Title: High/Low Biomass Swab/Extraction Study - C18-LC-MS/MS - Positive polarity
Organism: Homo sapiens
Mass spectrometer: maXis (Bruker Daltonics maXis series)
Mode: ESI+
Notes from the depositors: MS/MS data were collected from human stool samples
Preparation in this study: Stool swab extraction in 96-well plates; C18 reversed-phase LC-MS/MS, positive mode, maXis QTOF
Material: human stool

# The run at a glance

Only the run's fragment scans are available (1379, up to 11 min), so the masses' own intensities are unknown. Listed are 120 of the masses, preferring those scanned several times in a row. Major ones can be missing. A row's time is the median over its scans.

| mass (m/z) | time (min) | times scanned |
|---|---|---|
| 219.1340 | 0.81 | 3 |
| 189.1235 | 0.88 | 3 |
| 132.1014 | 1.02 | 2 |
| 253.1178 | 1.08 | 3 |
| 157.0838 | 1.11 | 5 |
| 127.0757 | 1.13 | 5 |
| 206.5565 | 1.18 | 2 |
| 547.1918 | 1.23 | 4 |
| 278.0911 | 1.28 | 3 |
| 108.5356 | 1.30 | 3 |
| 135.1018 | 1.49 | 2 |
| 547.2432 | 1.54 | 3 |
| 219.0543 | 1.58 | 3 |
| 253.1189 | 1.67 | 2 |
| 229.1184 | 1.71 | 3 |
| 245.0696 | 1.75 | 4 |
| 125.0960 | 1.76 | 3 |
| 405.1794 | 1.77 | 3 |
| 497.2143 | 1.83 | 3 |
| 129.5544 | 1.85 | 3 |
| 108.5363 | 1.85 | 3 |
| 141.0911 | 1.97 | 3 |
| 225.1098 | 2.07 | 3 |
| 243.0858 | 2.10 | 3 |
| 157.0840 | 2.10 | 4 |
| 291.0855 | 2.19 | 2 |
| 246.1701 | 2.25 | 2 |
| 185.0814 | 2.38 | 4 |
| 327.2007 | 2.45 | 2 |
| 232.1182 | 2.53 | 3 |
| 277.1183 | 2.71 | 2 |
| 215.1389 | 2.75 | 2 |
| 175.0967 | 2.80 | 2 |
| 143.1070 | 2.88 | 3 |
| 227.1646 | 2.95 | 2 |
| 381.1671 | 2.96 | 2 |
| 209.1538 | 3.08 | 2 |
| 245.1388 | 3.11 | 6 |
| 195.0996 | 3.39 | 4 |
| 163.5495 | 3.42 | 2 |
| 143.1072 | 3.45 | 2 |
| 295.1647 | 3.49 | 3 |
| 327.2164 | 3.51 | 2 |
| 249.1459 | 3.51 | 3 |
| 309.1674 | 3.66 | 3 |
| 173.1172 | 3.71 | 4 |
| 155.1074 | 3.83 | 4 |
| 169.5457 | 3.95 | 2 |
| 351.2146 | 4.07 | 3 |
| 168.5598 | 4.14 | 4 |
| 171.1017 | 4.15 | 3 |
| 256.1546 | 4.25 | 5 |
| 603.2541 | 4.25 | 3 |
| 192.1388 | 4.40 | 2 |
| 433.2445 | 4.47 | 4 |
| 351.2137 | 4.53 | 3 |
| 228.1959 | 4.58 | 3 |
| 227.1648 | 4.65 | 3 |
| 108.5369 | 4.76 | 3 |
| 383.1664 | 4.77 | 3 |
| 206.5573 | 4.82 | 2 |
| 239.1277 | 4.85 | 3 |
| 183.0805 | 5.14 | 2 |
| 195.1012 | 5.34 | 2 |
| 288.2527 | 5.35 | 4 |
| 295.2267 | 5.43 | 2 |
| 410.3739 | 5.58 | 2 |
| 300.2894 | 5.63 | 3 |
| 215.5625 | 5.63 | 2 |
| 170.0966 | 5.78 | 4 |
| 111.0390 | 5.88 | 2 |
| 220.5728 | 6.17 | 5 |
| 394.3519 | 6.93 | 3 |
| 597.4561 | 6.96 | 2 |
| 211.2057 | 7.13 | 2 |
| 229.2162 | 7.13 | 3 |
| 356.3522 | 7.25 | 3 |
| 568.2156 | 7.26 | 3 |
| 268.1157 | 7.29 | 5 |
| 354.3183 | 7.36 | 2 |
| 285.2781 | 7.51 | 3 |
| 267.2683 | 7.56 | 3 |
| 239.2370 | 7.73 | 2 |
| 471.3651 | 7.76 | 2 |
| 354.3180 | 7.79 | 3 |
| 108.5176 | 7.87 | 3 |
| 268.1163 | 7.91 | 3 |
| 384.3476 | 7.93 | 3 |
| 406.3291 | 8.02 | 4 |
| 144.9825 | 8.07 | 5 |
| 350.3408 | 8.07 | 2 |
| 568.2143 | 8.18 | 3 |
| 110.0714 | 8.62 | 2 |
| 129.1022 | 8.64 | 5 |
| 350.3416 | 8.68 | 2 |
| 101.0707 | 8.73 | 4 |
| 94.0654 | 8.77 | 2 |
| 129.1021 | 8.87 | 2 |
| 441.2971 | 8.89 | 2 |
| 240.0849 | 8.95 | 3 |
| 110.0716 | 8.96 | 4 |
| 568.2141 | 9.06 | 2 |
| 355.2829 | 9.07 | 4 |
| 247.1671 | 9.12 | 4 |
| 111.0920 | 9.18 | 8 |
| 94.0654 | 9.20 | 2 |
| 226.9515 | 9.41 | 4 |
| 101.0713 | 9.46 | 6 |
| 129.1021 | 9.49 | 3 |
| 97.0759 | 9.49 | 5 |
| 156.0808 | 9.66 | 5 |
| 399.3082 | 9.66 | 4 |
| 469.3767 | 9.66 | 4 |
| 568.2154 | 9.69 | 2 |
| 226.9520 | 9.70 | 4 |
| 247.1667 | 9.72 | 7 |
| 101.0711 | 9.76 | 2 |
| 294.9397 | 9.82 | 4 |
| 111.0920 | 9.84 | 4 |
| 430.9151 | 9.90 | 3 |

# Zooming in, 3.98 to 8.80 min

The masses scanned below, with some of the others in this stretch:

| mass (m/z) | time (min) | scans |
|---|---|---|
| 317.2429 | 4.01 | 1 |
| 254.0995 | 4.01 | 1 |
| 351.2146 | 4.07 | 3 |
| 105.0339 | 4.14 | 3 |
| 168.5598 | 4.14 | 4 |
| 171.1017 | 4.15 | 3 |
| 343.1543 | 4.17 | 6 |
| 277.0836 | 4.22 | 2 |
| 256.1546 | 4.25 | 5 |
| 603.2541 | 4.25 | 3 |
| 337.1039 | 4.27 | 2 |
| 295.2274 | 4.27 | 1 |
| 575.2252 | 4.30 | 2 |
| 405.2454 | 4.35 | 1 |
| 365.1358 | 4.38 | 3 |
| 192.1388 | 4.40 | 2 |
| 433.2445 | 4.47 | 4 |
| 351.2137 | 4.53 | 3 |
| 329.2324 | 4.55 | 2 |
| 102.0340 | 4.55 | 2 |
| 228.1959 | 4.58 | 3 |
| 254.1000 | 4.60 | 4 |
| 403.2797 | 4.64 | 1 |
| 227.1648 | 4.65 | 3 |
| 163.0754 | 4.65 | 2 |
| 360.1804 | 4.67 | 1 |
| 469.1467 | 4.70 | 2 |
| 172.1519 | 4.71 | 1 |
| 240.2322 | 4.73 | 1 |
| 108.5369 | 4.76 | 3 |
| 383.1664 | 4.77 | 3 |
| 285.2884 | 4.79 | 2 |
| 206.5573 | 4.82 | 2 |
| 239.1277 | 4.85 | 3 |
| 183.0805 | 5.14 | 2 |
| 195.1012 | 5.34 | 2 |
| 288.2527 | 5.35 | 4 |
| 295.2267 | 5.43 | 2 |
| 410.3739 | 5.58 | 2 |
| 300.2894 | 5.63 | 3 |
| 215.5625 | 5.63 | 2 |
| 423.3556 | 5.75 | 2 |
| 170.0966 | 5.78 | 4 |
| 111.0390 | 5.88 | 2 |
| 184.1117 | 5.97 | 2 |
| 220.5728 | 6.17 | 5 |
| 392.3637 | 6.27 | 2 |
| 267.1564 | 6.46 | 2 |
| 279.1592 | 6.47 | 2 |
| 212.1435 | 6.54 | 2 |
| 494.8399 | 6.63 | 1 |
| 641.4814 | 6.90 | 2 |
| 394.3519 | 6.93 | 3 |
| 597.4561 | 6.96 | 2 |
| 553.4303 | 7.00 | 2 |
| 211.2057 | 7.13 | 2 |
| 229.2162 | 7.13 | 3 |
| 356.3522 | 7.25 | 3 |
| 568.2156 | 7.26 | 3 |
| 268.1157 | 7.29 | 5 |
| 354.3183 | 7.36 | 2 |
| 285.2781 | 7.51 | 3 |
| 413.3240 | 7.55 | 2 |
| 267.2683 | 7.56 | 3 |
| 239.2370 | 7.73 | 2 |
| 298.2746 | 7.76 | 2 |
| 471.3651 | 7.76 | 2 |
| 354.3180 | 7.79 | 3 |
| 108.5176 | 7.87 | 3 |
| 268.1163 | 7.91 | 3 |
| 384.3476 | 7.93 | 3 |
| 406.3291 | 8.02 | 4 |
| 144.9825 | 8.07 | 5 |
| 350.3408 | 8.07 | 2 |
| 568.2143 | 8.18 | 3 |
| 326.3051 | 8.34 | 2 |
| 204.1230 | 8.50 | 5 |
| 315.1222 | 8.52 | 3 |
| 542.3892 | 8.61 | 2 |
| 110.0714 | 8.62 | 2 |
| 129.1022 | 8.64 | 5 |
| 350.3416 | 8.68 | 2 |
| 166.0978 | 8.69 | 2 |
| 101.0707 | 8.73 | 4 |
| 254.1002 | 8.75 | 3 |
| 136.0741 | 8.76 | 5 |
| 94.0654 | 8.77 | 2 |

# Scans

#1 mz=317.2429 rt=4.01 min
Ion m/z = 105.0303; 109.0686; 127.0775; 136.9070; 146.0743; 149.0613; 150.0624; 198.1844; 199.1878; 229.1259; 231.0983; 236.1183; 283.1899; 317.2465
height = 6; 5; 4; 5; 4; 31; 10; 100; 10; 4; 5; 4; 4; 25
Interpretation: [M+H]+ of C16H32N2O4, probably 2-[2-(decanoylamino)ethyl-(2-hydroxyethyl)amino]acetic acid, CCCCCCCCCC(=O)NCCN(CCO)CC(=O)O. Likely class: Carboxylic acids and derivatives. This scan alone may not settle the call.
Annotated peaks: 105.0303 C2H5N2O3+; 149.0613 C9H9O2+; 198.1844 C12H24NO+; 317.2465 C16H33N2O4+ (precursor)
Candidates for C16H32N2O4 [M+H]+, with the chance of each: 2-[2-(decanoylamino)ethyl-(2-hydroxyethyl)amino]acetic acid, CCCCCCCCCC(=O)NCCN(CCO)CC(=O)O 72%; none of these 28%

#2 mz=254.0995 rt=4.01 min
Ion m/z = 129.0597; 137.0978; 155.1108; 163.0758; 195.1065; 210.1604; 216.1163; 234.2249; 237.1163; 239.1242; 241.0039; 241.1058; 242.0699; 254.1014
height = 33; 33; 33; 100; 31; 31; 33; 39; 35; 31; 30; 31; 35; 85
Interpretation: Ion formula C10H17NNaO5+; adduct and structure open. This scan alone may not settle the call. Some main peaks are unassigned, so the spectrum may be mixed.

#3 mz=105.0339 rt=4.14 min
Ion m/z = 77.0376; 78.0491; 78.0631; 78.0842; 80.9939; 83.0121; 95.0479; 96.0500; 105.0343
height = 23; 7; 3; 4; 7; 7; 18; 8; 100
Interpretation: Ion formula C7H5O+; adduct and structure open. This scan alone may not settle the call.

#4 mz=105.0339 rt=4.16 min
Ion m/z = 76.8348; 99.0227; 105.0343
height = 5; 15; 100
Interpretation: Ion formula C7H5O+; adduct and structure open. This scan alone may not settle the call.

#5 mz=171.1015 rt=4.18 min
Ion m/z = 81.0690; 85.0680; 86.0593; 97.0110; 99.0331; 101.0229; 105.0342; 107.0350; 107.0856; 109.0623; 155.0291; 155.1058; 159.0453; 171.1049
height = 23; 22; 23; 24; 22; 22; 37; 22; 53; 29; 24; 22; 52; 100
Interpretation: Losses from the precursor: CH2O2 + H2O to 107.0856. Small ions: 107.0856 C8H11+.

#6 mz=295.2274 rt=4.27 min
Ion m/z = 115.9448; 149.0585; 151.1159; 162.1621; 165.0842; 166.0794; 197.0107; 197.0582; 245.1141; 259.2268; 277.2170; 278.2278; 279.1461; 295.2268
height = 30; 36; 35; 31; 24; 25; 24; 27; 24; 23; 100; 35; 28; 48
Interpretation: Ion formula probably C18H31O3+. Some main peaks are unassigned, so the spectrum may be mixed.

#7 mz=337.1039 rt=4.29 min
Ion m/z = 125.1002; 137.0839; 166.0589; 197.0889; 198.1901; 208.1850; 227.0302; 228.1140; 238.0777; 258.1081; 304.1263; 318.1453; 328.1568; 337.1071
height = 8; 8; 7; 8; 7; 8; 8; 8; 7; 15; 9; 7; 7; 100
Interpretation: Ion formula probably C18H18NaO5+. This ion alone may not settle the call.

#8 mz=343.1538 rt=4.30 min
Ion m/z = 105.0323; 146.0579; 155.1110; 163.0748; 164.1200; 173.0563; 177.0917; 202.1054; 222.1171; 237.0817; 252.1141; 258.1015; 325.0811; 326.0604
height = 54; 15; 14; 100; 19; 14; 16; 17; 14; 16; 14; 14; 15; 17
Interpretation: Ion C20H23O5+, likely [M+H]+ of C20H22O5; structure open. Some main peaks are unassigned, so the spectrum may be mixed.

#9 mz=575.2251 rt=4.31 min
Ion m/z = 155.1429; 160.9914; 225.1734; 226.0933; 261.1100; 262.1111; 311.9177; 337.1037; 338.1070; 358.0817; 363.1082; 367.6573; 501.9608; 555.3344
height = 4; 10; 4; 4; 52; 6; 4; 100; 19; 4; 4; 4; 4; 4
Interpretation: Ion formula probably C31H36NaO9+.
Annotated peaks: 155.1429 C10H19O+; 337.1037 C18H18NaO5+

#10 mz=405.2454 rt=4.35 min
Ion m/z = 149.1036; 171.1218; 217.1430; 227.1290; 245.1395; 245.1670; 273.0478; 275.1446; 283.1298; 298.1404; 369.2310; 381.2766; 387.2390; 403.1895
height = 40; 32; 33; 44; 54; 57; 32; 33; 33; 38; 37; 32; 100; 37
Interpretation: Ion formula probably C20H37O8+. This scan alone may not settle the call. Some main peaks are unassigned, so the spectrum may be mixed.

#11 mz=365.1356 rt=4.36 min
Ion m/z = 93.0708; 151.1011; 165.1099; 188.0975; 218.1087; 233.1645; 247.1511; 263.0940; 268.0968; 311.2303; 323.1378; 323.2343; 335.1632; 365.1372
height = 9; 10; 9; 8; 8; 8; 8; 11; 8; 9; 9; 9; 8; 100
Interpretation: Ion formula probably C20H22NaO5+. This ion alone may not settle the call.

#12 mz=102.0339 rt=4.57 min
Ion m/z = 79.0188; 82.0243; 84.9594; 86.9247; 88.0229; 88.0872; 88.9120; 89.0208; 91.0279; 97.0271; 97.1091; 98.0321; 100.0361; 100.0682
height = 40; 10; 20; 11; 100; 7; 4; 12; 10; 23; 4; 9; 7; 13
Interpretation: Not annotated.

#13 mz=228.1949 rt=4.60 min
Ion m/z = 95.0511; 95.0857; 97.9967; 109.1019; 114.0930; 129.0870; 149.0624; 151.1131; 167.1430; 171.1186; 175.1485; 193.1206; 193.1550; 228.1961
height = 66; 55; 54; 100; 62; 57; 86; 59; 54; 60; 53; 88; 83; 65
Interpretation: Ion formula probably C13H26NO2+. Some main peaks are unassigned, so the spectrum may be mixed.

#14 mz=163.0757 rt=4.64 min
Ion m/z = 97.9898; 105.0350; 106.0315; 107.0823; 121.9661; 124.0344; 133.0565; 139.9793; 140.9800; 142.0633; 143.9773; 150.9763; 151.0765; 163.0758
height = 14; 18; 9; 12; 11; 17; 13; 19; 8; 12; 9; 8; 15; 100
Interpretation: Ion formula probably C10H11O2+. This scan alone may not settle the call.

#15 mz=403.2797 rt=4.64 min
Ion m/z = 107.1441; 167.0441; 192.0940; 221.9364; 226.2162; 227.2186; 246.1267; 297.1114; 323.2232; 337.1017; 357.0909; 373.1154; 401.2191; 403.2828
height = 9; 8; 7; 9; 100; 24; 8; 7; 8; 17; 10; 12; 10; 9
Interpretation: Ion formula probably C20H39N2O6+.
Annotated peaks: 167.0441 C7H7N2O3+; 226.2162 C14H28NO+; 323.2232 C19H31O4+; 403.2828 C20H39N2O6+ (precursor)
Candidates for C20H38N2O6 [M+H]+, with the chance of each: CCCCCCCCCCCC(=O)NCCN(CCOCC(=O)O)CC(=O)O 45%; none of these 55%

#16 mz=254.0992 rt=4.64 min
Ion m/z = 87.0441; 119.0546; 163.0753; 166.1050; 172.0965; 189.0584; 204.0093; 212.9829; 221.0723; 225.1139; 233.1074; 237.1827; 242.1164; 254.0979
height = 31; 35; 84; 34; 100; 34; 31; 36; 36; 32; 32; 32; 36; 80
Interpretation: Ion formula probably C10H17NNaO5+. This scan alone may not settle the call. Some main peaks are unassigned, so the spectrum may be mixed.

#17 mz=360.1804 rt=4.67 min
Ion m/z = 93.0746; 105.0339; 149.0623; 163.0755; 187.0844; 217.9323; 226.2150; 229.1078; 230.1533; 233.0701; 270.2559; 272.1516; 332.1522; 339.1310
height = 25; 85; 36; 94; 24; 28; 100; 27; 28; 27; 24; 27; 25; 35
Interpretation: Ion formula probably C20H26NO5+. This ion alone may not settle the call. Some main peaks are unassigned, so the spectrum may be mixed.

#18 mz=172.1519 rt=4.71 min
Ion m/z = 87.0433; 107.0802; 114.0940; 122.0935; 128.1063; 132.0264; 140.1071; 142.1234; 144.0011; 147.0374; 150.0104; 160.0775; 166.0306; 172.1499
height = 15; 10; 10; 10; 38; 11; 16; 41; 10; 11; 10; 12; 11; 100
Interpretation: No confident match or formula.

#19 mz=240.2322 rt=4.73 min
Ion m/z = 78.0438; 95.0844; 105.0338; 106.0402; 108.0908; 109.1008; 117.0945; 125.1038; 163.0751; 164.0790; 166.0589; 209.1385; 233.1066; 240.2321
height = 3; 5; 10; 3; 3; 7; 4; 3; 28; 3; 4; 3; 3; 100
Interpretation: Ion formula probably C15H30NO+. Possibly formed in the source.

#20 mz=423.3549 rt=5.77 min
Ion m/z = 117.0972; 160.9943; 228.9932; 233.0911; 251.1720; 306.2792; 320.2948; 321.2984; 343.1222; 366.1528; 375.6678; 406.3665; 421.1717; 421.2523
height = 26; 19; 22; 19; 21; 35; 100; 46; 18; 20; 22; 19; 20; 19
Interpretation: Ion formula probably C25H47N2O3+. This scan alone may not settle the call. Some main peaks are unassigned, so the spectrum may be mixed.

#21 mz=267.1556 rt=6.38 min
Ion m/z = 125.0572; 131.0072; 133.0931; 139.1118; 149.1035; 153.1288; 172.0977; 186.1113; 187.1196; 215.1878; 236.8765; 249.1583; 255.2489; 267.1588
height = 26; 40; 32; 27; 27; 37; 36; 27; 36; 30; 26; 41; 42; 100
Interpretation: Small ions: 153.1288 C10H17O+.

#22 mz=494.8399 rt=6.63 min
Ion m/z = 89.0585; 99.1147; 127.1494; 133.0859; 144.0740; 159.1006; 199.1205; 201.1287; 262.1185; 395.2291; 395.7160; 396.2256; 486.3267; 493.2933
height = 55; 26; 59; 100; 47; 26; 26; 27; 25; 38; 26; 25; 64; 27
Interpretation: Small ions: 127.1494 C9H19+, 89.0585 C4H9O2+. Commonly read as 89.0585 (polyethylene glycol unit), though other structures fit.

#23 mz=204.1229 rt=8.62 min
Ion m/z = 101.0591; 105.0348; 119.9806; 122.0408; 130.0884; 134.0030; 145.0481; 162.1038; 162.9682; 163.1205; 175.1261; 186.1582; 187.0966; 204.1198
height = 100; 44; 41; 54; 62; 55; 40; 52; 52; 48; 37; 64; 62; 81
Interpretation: Losses from the precursor: NH3 to 187.0966, C3H9N to 145.0481.

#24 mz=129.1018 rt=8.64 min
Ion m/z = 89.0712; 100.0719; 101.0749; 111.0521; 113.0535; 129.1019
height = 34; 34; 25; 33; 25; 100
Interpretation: Ion formula probably C6H13N2O+. This scan alone may not settle the call.

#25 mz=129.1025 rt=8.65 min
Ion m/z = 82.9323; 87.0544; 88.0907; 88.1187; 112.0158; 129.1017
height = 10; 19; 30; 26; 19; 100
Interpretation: Ion formula probably C6H13N2O+.

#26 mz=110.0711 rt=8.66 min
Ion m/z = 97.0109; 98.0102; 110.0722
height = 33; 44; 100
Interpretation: Ion formula probably C5H8N3+.

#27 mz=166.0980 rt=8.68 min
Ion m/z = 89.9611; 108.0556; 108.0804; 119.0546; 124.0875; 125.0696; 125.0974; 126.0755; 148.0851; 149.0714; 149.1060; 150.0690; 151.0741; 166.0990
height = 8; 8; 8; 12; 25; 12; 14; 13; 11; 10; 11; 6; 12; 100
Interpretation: Ion formula probably C8H12N3O+.
Annotated peaks: 108.0556 C5H6N3+ loss of C3H6O; 108.0804 C7H10N+ loss of CH2N2O; 124.0875 C6H10N3+ loss of C2H2O; 125.0696 C6H9N2O+ loss of C2H3N; 149.0714 C8H9N2O+ loss of NH3; 166.0990 C8H12N3O+ (precursor)

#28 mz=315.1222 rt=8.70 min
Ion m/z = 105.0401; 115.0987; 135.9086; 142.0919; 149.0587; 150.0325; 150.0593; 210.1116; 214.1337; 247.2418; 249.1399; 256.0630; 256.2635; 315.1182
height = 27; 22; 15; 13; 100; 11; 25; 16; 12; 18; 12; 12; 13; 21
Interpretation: Ion formula probably C18H19O5+. This scan alone may not settle the call. Some main peaks are unassigned, so the spectrum may be mixed.

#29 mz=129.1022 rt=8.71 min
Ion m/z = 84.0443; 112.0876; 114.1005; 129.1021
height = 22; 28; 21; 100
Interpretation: Ion formula probably C6H13N2O+.

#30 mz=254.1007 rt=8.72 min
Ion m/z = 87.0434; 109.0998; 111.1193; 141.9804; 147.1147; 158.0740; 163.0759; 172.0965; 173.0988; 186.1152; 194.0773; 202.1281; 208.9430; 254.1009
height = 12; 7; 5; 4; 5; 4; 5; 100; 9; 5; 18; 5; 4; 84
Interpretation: Ion C10H17NNaO5+, likely [M+Na]+ of C10H17NO5; structure open. Likely class: Carboxylic acids and derivatives.
Annotated peaks: 87.0434 C4H7O2+; 163.0759 C10H11O2+; 172.0965 C8H14NO3+ loss of C2H3NaO2; 194.0773 C8H13NNaO3+ loss of C2H4O2; 254.1009 C10H17NNaO5+ (precursor)
Candidates for C10H17NO5 [M+Na]+, with the chance of each: 2-[acetyl(2-acetyloxyethyl)amino]ethyl acetate, CC(=O)OCCN(CCOC(C)=O)C(C)=O 42%; (2-acetamido-3-acetyloxybutyl) acetate, CC(=O)NC(COC(C)=O)C(C)OC(C)=O 4%; CC(=O)OCC(COC(C)=O)N(C)C(C)=O (in silico) 3%; none of these 51%

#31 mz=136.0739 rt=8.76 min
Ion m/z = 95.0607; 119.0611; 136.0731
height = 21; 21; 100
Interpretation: Ion formula probably C6H11NNaO+. This scan alone may not settle the call.

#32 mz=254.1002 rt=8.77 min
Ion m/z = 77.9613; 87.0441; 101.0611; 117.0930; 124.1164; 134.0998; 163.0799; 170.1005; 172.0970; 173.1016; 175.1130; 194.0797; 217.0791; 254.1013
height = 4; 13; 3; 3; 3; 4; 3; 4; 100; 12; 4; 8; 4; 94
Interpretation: [M+Na]+ of C10H17NO5; best candidate, uncertain: 2-[acetyl(2-acetyloxyethyl)amino]ethyl acetate, CC(=O)OCCN(CCOC(C)=O)C(C)=O. This scan alone may not settle the call.
Annotated peaks: 87.0441 C4H7O2+; 172.0970 C8H14NO3+ loss of C2H3NaO2; 194.0797 C8H13NNaO3+ loss of C2H4O2; 254.1013 C10H17NNaO5+ (precursor)
Candidates for C10H17NO5 [M+Na]+, with the chance of each: 2-[acetyl(2-acetyloxyethyl)amino]ethyl acetate, CC(=O)OCCN(CCOC(C)=O)C(C)=O 59%; none of these 41%

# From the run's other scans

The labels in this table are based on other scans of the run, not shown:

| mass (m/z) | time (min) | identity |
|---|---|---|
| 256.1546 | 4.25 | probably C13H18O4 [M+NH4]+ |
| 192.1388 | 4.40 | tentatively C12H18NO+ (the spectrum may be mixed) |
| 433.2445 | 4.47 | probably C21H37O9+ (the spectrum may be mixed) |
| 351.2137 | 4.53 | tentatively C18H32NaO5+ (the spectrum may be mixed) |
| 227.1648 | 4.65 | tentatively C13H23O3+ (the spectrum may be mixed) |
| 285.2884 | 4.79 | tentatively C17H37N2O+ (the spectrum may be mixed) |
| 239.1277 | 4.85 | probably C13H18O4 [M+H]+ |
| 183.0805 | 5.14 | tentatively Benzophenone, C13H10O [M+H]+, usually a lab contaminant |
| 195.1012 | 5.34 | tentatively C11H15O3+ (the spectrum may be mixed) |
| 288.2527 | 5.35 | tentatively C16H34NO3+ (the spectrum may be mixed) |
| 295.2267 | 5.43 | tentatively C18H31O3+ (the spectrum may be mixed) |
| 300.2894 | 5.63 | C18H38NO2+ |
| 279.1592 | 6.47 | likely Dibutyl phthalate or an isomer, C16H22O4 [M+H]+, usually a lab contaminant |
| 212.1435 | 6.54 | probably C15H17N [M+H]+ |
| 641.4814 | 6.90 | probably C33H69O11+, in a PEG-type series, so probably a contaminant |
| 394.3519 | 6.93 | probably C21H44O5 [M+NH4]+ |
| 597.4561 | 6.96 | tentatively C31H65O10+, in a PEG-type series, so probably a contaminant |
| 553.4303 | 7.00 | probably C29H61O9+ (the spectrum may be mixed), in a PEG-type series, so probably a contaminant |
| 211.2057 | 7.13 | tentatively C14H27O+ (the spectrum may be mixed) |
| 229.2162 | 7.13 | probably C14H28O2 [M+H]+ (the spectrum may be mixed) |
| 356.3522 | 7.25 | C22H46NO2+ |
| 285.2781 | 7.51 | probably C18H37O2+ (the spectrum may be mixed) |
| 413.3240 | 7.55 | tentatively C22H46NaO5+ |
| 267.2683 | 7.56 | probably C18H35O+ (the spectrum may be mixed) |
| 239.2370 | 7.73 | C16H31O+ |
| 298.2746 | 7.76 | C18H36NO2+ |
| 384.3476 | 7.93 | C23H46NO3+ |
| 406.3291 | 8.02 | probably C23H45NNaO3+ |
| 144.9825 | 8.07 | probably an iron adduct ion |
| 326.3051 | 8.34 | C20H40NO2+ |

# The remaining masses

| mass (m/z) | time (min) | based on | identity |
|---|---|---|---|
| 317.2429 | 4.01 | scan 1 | likely 2-[2-(decanoylamino)ethyl-(2-hydroxyethyl)amino]acetic acid, C16H32N2O4 [M+H]+, usually a lab contaminant |
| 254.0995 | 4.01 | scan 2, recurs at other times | probably C10H17NNaO5+ (the spectrum may be mixed) (perhaps background, or a peak's tail) |
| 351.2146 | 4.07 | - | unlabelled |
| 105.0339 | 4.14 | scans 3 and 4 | probably C7H5O+ |
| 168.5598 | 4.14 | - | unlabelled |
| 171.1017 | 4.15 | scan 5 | unlabelled |
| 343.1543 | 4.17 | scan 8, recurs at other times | probably C20H22O5 [M+H]+ (the spectrum may be mixed) (perhaps background, or a peak's tail) |
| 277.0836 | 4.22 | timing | probably [M+K]+ of the molecule that gives 256.1546 (C13H18O4) |
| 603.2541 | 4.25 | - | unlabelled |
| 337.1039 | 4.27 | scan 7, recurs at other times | tentatively C18H18NaO5+ (perhaps background, or a peak's tail) |
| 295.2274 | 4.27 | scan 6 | tentatively C18H31O3+ (the spectrum may be mixed) |
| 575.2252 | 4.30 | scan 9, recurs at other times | tentatively C31H36NaO9+ (perhaps background, or a peak's tail) |
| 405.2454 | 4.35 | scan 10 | tentatively C20H37O8+ (the spectrum may be mixed) |
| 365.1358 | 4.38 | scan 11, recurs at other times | tentatively C20H22NaO5+ (perhaps background, or a peak's tail) |
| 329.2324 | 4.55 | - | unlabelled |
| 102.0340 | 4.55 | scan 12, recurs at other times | unlabelled (perhaps background, or a peak's tail) |
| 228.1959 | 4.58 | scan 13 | tentatively C13H26NO2+ (the spectrum may be mixed) |
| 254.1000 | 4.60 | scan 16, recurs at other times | tentatively C10H17NNaO5+ (the spectrum may be mixed) (perhaps background, or a peak's tail) |
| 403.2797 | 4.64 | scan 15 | tentatively C20H39N2O6+ |
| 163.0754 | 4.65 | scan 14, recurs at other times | tentatively C10H11O2+ (perhaps background, or a peak's tail) |
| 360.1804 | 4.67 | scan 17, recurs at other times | tentatively C20H26NO5+ (the spectrum may be mixed) (perhaps background, or a peak's tail) |
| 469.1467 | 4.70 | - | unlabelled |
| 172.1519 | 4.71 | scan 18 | unlabelled |
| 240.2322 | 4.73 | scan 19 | tentatively C15H30NO+ |
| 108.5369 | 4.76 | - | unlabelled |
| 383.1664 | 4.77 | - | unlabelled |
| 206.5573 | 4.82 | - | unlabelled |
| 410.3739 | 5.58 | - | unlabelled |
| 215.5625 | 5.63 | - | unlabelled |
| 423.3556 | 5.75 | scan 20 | tentatively C25H47N2O3+ (the spectrum may be mixed) |
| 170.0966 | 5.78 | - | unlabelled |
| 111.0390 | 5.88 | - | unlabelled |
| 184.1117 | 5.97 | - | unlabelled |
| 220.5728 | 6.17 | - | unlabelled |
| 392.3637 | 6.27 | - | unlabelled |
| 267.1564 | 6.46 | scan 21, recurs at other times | unlabelled (perhaps background, or a peak's tail) |
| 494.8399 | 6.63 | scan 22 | unlabelled |
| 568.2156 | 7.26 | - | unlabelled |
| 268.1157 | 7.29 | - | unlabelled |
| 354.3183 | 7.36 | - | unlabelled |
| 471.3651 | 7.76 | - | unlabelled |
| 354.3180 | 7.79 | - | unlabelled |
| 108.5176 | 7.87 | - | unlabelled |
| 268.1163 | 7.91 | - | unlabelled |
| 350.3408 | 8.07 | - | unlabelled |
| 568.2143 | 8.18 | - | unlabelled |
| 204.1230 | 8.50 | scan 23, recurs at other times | unlabelled (perhaps background, or a peak's tail) |
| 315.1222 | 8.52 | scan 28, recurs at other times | tentatively C18H19O5+ (the spectrum may be mixed) (perhaps background, or a peak's tail) |
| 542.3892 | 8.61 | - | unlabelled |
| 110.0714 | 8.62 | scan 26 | tentatively C5H8N3+ |
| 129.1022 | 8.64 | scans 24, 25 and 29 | tentatively C6H13N2O+ |
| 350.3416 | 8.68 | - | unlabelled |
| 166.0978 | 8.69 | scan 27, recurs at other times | tentatively C8H12N3O+ (perhaps background, or a peak's tail) |
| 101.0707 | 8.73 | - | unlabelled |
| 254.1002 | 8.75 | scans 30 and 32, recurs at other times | tentatively 2-[acetyl(2-acetyloxyethyl)amino]ethyl acetate, C10H17NO5 [M+Na]+, usually a lab contaminant (perhaps background, or a peak's tail) |
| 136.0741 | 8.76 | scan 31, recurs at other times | tentatively C6H11NNaO+ (perhaps background, or a peak's tail) |
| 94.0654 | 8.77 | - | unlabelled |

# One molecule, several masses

- At 4.25 min, 2 masses probably come from one molecule, C13H18O4: 256.1546 [M+NH4]+ and 277.0836 [M+K]+.